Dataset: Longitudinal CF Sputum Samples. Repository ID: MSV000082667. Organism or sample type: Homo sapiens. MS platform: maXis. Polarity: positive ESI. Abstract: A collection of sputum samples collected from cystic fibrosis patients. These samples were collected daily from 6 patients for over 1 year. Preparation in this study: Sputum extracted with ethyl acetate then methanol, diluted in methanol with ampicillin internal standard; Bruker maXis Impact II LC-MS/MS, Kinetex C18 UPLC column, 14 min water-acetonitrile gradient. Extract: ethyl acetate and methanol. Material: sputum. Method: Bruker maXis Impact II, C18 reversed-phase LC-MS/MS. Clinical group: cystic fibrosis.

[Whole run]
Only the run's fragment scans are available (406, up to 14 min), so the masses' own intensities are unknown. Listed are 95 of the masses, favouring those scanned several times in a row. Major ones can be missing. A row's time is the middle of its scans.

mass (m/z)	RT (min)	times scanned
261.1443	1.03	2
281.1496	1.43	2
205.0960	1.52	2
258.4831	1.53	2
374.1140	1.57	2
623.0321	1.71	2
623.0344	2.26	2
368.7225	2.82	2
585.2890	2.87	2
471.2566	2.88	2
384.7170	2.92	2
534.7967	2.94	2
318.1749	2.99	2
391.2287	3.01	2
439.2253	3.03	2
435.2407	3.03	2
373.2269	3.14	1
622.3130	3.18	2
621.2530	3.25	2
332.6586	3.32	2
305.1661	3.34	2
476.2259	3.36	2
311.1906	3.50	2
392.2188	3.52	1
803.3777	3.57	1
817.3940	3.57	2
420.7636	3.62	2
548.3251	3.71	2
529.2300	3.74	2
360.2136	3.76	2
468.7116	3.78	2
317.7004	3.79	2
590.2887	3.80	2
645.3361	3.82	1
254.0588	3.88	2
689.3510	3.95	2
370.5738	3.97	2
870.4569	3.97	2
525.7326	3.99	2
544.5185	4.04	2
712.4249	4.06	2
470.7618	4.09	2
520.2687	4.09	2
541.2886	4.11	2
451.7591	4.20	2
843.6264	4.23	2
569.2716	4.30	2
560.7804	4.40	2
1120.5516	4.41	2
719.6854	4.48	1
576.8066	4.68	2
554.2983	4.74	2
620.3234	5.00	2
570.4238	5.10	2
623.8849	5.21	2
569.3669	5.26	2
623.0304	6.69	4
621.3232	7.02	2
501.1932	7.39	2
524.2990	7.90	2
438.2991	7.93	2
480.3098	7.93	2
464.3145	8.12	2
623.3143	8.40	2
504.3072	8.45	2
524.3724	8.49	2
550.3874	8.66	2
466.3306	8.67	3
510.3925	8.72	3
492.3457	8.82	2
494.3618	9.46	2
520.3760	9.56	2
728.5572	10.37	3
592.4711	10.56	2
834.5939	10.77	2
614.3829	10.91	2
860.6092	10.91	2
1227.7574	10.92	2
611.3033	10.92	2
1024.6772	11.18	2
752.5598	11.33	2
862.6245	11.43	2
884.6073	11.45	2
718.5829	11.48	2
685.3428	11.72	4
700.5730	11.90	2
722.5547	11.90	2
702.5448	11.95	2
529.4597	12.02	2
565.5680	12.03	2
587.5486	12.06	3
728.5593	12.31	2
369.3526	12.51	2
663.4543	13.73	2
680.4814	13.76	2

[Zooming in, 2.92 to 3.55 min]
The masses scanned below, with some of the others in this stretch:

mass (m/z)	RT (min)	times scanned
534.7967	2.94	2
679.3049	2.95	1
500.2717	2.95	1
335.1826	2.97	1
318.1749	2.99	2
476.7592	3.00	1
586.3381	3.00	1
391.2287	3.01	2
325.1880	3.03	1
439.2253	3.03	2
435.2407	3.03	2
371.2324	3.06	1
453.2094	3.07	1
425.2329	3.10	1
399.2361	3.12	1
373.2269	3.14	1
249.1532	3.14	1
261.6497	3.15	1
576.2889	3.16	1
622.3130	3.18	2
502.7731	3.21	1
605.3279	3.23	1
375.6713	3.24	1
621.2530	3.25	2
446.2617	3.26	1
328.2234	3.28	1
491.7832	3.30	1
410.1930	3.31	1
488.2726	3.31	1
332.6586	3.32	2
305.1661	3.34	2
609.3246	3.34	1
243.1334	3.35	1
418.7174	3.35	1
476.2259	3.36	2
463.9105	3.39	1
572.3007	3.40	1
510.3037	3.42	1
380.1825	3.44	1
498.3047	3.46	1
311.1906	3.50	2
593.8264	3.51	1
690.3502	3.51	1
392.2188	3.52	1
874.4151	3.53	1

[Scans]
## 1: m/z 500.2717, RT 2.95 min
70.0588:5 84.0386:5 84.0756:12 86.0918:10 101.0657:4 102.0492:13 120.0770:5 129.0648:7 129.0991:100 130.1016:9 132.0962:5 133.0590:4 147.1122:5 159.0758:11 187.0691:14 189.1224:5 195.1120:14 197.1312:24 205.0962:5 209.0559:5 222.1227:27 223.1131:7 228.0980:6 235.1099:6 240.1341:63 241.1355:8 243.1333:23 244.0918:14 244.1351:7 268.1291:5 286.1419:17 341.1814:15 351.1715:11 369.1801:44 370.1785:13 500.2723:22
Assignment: Fragments with one fitting formula: 159.0758 C6H11N2O3+, 147.1122 C6H15N2O2+.

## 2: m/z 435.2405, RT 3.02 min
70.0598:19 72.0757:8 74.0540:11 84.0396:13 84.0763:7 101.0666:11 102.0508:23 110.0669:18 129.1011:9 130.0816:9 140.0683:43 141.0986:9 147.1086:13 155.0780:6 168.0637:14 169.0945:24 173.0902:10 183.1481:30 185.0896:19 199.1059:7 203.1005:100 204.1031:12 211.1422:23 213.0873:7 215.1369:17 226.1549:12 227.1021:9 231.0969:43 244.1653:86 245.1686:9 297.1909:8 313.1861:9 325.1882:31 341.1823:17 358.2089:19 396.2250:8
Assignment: Reads as magnesium adduct ion (MgC15H38N3O8Na+).

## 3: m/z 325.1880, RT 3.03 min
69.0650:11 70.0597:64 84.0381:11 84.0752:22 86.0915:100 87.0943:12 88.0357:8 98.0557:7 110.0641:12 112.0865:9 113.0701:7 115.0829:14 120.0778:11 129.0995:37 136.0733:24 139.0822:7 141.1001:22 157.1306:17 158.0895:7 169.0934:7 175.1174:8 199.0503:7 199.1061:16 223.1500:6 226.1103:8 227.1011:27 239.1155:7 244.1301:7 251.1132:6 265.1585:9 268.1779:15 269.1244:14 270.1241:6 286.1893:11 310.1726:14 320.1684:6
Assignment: Neutral losses: C4H8 to 269.1244. Fragments with one fitting formula: 113.0701 C5H9N2O+, 112.0865 C5H10N3+.

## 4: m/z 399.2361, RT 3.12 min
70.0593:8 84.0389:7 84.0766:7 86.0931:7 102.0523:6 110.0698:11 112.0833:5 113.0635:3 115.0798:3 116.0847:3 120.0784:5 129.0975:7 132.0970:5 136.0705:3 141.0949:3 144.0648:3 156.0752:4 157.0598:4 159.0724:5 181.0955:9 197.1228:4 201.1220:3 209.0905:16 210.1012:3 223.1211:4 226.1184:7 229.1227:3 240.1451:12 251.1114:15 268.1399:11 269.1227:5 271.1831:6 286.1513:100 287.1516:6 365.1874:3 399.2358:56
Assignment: C17H31N6O5+; most likely C17H30N6O5 as [M+H]+. No structure assigned. This scan alone may not settle the call.

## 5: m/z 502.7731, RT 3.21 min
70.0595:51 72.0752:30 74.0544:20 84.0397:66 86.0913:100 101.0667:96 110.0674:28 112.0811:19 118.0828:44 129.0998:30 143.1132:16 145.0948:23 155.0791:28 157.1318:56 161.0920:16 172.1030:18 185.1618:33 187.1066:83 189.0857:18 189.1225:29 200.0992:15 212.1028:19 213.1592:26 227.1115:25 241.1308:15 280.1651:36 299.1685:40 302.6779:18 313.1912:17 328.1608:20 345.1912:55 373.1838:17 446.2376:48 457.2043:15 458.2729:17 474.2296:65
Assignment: Fragments with one fitting formula: 161.0920 C6H13N2O3+.

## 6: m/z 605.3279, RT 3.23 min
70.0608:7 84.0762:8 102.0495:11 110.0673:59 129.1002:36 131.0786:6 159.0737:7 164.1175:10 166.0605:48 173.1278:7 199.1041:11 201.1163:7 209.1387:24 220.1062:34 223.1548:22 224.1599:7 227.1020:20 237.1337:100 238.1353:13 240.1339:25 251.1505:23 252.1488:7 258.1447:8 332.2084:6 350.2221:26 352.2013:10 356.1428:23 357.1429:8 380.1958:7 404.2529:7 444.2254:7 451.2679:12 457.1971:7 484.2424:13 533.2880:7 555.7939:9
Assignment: Fragments with one fitting formula: 173.1278 C8H17N2O2+, 164.1175 C9H14N3+.

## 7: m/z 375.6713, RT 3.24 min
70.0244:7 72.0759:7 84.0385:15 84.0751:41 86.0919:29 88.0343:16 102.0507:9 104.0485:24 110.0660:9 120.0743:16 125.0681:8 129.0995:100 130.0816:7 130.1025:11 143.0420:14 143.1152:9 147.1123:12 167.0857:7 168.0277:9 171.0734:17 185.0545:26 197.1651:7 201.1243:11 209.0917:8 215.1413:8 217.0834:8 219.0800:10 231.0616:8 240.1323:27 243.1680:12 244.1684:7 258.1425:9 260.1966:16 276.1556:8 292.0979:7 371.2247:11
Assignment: Fragments with one fitting formula: 167.0857 C13H11+, 147.1123 C6H15N2O2+.

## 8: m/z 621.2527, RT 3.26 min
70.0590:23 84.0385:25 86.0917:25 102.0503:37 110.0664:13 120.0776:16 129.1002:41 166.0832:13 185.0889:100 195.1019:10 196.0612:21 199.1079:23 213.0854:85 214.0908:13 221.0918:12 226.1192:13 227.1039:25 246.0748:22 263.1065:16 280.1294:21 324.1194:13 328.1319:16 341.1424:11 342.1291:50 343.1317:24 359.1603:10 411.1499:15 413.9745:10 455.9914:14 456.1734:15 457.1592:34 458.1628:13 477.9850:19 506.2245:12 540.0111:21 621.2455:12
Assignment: Ion formula C27H37N6O11+; adduct and structure open. Likely class: Polypeptides.

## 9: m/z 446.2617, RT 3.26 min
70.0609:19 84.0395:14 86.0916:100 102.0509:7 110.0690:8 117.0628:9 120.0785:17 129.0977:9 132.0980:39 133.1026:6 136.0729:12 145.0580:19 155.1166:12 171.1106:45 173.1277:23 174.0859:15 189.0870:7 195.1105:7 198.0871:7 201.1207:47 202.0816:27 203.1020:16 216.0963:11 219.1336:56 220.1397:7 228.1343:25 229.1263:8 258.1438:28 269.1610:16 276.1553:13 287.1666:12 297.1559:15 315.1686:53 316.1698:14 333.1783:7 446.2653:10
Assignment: Ion formula probably C19H36N5O7+.

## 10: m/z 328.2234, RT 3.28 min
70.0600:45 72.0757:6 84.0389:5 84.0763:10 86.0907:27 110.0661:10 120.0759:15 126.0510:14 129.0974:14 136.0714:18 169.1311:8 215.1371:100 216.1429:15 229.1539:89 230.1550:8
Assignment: Ion formula C16H30N3O4+; adduct and structure open.

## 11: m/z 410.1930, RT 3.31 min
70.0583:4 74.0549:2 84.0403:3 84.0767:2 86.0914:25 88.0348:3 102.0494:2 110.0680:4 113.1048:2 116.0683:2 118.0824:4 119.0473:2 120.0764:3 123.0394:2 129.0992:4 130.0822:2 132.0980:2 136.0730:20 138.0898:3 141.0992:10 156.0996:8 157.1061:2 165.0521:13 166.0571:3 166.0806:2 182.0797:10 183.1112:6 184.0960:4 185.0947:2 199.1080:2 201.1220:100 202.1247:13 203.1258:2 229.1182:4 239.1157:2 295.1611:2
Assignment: Tentatively Leu-Asp-Tyr, CC(C)CC(N)C(=O)NC(CC(=O)O)C(=O)NC(Cc1ccc(O)cc1)C(=O)O or a related isomer (C19H27N3O7, [M+H]+). This scan alone may not settle the call.

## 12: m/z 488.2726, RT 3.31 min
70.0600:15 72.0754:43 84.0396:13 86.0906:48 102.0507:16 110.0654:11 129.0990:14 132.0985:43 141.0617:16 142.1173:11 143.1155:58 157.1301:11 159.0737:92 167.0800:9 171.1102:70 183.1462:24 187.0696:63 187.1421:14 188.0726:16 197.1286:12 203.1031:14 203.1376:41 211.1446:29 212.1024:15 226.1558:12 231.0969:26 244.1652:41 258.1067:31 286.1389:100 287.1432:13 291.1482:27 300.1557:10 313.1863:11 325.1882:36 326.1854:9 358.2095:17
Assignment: Ion formula probably C21H38N5O8+.

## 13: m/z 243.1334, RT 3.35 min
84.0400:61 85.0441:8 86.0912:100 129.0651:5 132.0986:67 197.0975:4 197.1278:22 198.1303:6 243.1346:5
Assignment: Ion formula probably C11H19N2O4+. This scan alone may not settle the call. Much of the strong signal is not assigned to this ion.

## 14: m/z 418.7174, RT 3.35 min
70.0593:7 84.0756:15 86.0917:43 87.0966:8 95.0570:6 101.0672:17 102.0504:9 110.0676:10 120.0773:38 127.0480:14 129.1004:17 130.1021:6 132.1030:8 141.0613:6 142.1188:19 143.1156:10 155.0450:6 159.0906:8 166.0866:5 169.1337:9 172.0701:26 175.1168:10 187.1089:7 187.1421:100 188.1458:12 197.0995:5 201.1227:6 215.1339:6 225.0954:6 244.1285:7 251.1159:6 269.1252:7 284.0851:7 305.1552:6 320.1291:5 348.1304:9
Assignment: Fragments with one fitting formula: 169.1337 C9H17N2O+, 155.0450 C6H7N2O3+.

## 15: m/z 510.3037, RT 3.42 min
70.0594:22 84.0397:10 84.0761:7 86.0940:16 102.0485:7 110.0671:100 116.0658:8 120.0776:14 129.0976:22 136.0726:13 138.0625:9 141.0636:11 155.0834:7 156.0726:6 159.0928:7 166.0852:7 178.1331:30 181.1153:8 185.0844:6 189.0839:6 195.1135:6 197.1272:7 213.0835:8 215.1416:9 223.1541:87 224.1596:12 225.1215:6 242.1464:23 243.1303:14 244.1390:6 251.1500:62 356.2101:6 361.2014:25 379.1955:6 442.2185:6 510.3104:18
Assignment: C23H40N7O6+; most likely C23H39N7O6 as [M+H]+. No structure assigned.

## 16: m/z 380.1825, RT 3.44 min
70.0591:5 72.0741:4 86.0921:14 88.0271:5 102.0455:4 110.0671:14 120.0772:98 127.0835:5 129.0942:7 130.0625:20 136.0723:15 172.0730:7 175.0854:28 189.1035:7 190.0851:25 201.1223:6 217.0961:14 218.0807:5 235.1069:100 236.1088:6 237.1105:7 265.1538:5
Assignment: Tentatively Asp-Phe-Val, CC(C)C(NC(=O)C(Cc1ccccc1)NC(=O)C(N)CC(=O)O)C(=O)O or a related isomer (C18H25N3O6, [M+H]+). Likely class: Polypeptides.

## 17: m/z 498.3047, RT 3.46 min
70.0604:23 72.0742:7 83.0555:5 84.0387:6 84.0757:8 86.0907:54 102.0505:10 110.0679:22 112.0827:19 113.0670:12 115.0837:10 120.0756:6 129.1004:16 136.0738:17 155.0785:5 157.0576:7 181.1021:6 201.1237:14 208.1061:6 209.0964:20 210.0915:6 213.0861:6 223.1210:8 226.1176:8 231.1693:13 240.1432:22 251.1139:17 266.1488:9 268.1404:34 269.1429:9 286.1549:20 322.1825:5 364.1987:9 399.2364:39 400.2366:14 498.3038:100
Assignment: C22H40N7O6+; most likely C22H39N7O6 as [M+H]+. No structure assigned.
Structure candidates for C22H39N7O6 [M+H]+, most likely first: CC(C)CC(NC(=O)C(CCCNC(=N)N)NC(=O)C1CCC(=O)N1)C(=O)NC(C(=O)O)C(C)C (in silico), p=12% | CCC(C)C(NC(=O)C(CCCNC(=N)N)NC(=O)C1CCC(=O)N1)C(=O)NC(C(=O)O)C(C)C (in silico), p=5% | not listed, p=83%

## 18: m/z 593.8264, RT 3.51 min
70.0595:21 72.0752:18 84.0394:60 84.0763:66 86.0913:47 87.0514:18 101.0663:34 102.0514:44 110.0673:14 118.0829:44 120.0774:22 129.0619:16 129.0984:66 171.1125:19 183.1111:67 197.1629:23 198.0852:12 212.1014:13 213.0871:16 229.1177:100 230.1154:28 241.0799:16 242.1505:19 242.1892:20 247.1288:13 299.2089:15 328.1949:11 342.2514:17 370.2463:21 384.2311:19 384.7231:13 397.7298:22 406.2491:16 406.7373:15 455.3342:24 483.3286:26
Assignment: Fragments with one fitting formula: 171.1125 C8H15N2O2+.

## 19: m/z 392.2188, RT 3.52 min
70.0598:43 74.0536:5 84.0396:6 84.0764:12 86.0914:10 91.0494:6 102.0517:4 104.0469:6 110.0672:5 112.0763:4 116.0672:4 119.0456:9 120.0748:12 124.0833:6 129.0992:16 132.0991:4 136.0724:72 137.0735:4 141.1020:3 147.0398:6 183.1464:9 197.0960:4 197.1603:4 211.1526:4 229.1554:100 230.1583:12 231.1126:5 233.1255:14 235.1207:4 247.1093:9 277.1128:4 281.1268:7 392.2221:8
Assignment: Ion formula C20H30N3O5+; adduct and structure open.

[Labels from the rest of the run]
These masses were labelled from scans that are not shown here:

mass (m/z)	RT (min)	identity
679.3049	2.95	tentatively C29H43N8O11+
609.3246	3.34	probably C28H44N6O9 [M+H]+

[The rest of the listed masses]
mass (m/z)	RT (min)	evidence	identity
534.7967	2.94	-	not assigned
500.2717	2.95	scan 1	not assigned
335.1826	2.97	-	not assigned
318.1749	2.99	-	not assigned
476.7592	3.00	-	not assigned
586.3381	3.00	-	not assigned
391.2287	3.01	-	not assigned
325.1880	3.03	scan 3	not assigned
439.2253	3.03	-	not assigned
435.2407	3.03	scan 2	probably a magnesium adduct ion
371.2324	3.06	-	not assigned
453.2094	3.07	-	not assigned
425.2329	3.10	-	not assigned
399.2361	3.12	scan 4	probably C17H30N6O5 [M+H]+
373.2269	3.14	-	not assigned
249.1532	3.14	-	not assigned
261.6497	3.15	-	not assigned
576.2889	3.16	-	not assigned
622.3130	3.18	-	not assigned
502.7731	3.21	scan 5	not assigned
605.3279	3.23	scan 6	not assigned
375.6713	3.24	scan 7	not assigned
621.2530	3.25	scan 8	C27H37N6O11+
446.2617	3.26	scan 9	tentatively C19H36N5O7+
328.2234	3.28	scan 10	probably C16H30N3O4+
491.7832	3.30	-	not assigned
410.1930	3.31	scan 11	tentatively Leu-Asp-Tyr or an isomer, C19H27N3O7 [M+H]+
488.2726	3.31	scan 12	tentatively C21H38N5O8+
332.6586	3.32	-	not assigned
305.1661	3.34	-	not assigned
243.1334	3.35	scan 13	tentatively C11H19N2O4+ (the spectrum may be mixed)
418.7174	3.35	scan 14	not assigned
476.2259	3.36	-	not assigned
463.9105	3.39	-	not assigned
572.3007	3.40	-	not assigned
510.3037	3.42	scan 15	probably C23H39N7O6 [M+H]+
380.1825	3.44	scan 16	tentatively Asp-Phe-Val or an isomer, C18H25N3O6 [M+H]+
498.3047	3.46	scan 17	probably C22H39N7O6 [M+H]+
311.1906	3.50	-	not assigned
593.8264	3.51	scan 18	not assigned
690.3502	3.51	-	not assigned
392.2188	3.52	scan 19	probably C20H30N3O5+
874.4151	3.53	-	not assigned